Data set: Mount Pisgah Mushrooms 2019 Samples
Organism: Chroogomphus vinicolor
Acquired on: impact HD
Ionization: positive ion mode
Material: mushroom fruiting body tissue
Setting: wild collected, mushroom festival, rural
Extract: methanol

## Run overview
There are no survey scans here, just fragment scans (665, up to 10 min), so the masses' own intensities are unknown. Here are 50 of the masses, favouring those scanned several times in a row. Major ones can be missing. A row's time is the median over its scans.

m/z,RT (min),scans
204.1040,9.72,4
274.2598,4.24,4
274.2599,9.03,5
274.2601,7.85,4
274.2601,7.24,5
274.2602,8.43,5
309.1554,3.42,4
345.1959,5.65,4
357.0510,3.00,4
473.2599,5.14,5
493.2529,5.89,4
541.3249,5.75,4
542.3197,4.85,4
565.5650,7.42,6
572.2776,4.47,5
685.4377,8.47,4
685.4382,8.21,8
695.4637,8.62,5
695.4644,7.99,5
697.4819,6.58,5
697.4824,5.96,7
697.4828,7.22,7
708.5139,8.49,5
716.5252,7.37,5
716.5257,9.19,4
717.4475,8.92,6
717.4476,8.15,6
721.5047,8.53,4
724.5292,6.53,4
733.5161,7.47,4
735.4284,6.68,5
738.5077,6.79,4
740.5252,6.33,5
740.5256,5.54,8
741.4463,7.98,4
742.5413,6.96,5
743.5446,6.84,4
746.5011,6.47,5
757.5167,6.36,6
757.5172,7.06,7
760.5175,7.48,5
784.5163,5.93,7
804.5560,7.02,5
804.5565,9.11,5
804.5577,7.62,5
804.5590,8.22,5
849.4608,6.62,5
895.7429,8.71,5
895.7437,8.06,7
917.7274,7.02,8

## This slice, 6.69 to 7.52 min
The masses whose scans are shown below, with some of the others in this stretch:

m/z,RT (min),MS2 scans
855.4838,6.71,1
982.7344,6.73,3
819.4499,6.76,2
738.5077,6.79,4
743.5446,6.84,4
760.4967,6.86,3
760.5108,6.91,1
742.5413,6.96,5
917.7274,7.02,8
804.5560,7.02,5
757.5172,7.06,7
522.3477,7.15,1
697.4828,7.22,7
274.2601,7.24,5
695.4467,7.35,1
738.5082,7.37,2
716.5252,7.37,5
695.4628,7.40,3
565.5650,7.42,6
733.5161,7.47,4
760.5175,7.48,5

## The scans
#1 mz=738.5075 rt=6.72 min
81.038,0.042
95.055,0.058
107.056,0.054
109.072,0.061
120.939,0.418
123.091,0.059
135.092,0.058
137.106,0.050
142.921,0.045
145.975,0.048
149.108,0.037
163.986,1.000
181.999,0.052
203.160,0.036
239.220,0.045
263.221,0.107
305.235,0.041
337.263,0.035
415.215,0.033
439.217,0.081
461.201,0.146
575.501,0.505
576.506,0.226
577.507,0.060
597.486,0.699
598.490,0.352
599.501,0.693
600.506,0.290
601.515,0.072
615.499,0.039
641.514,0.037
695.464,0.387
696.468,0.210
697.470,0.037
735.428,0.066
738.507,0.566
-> Composition C39H74NNaO8P+; not identified further. Class: Glycerophospholipids. This ion alone may not settle the call.
Peak assignments: 738.507 C39H74NNaO8P+ precursor | 695.464 C37H69NaO8P+ (loss of C2H5N) | 601.515 C37H70NaO4+ | 599.501 C37H68NaO4+ | 263.221 C14H31O4+ | 181.999 C5H6NNaO3P+

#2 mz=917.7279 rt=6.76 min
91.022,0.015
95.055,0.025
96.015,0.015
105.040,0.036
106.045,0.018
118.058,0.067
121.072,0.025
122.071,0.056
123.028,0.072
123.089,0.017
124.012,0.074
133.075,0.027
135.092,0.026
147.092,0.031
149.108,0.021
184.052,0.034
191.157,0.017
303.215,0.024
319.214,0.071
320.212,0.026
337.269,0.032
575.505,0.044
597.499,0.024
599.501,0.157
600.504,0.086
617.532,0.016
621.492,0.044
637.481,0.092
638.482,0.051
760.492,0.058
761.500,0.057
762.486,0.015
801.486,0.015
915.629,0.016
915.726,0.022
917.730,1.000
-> Fragments with one fitting formula: 147.092 C9H11N2+, 135.092 C8H11N2+, 133.075 C8H9N2+, 122.071 C6H8N3+.

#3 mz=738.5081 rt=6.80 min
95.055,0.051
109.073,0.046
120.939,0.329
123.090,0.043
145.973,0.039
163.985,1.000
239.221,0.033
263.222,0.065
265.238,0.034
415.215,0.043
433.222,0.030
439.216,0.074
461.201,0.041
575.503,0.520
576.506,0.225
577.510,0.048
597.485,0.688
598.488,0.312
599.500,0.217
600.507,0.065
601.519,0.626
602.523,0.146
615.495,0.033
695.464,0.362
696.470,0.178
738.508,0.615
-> Likely the lipid PE 34:2 (C39H74NO8P, [M+Na]+). This ion alone may not settle the call.
Peak assignments: 738.508 C39H74NNaO8P+ precursor | 695.464 C37H69NaO8P+ (loss of C2H5N) | 601.519 C37H70NaO4+ | 599.500 C37H68NaO4+ | 263.222 C14H31O4+

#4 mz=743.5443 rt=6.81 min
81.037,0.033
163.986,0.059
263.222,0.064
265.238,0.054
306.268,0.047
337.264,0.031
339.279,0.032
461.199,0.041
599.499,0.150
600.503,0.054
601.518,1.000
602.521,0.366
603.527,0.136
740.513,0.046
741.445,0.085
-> Ion formula probably C41H77NO8P+. The selected precursor is its M+1 isotope peak.

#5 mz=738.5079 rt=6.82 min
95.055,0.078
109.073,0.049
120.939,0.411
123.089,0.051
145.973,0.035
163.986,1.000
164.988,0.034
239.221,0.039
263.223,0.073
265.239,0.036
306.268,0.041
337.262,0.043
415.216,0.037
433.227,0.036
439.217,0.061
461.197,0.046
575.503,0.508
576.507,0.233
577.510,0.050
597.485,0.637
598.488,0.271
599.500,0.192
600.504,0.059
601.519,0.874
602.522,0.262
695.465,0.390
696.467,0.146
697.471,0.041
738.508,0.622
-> Composition C39H74NNaO8P+; not identified further. Class: Glycerophospholipids. This ion alone may not settle the call.
Peak assignments: 738.508 C39H74NNaO8P+ precursor | 695.465 C37H69NaO8P+ (loss of C2H5N) | 601.519 C37H70NaO4+ | 599.500 C37H68NaO4+ | 597.485 C37H66NaO4+ | 263.223 C14H31O4+

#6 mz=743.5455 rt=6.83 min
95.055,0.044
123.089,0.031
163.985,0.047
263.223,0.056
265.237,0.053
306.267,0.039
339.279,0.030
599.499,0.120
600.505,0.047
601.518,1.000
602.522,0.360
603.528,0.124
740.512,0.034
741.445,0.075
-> Ion formula probably C41H77NO8P+. The selected precursor is its M+1 isotope peak.

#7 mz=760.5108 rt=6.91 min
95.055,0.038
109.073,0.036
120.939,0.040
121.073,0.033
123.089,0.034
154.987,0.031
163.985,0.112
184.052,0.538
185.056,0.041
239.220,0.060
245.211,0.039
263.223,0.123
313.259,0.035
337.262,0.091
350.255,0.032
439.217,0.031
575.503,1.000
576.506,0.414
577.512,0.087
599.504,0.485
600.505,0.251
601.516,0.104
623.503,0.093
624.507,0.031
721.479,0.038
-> Level 3: PS 34:2 | C40H74NO10P | [M+H]+.
Peak assignments: 623.503 C34H72O7P+ | 601.516 C39H69O4+ | 599.504 C39H67O4+ | 575.503 C37H67O4+ | 263.223 C14H31O4+

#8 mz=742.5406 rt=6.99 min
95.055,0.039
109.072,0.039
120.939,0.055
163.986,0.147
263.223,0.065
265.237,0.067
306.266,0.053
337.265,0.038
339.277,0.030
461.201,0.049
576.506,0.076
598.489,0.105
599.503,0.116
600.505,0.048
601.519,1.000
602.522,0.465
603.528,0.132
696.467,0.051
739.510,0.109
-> Lipid: PE 36:3 (C41H76NO8P, [M+H]+).
Peak assignments: 601.519 C39H69O4+ | 599.503 C39H67O4+ | 263.223 C14H31O4+

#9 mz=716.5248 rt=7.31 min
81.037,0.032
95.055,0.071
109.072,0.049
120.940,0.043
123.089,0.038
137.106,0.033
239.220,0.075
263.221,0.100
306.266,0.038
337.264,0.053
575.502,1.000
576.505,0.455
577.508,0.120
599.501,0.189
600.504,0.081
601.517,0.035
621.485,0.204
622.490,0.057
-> Lipid: PE 34:2 (C39H74NO8P, [M+H]+). Only the total of carbons and double bonds is known.
Peak assignments: 621.485 C34H70O7P+ (loss of C5H5NO) | 575.502 C37H67O4+ | 263.221 C14H31O4+

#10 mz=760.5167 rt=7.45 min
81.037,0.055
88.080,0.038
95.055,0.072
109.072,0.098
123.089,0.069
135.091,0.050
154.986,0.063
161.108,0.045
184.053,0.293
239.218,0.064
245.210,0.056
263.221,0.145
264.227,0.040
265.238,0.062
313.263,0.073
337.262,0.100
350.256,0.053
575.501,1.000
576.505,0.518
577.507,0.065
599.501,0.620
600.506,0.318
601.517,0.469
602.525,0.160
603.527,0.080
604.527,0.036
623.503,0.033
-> phosphatidylserine; PS 34:2; C40H74NO10P; [M+H]+.
Peak assignments: 601.517 C39H69O4+ | 599.501 C39H67O4+ | 575.501 C37H67O4+ | 263.221 C14H31O4+ | 245.210 C14H29O3+

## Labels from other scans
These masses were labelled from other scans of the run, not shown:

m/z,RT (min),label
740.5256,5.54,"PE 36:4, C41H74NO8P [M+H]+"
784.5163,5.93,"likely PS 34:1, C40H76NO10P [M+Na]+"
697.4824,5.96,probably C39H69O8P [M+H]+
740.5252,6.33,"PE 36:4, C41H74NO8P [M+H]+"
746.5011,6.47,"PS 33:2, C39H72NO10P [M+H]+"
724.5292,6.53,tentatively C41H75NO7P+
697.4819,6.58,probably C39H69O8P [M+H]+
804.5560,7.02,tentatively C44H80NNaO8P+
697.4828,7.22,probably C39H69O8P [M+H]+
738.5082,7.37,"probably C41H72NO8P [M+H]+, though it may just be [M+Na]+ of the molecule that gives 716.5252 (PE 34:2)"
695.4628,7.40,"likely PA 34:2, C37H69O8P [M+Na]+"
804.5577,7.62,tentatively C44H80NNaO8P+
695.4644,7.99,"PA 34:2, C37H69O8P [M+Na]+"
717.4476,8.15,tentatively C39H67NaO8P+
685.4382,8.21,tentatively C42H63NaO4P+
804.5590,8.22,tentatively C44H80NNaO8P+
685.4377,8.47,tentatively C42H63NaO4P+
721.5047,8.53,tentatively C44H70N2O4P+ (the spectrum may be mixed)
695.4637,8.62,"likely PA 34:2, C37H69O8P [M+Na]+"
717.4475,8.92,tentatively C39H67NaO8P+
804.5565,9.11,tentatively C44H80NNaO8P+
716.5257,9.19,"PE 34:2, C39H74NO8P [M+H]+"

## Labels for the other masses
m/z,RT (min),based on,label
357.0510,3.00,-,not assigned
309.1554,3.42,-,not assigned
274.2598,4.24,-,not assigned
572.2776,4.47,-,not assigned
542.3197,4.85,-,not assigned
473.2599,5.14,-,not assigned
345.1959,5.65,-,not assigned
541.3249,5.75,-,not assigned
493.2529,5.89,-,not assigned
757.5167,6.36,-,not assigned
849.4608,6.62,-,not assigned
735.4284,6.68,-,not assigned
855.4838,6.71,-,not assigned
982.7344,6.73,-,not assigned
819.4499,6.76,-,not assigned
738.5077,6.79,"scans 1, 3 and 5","likely PE 34:2, C39H74NO8P [M+Na]+"
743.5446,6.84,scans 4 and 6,perhaps an isotope peak of C41H77NO8P+
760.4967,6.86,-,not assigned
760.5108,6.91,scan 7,"PS 34:2, C40H74NO10P [M+H]+"
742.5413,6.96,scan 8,"PE 36:3, C41H76NO8P [M+H]+"
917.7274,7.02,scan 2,not assigned
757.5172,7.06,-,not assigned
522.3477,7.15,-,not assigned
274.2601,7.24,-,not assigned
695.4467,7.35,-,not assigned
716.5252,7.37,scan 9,"PE 34:2, C39H74NO8P [M+H]+"
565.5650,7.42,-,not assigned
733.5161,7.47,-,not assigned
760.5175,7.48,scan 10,"PS 34:2, C40H74NO10P [M+H]+"
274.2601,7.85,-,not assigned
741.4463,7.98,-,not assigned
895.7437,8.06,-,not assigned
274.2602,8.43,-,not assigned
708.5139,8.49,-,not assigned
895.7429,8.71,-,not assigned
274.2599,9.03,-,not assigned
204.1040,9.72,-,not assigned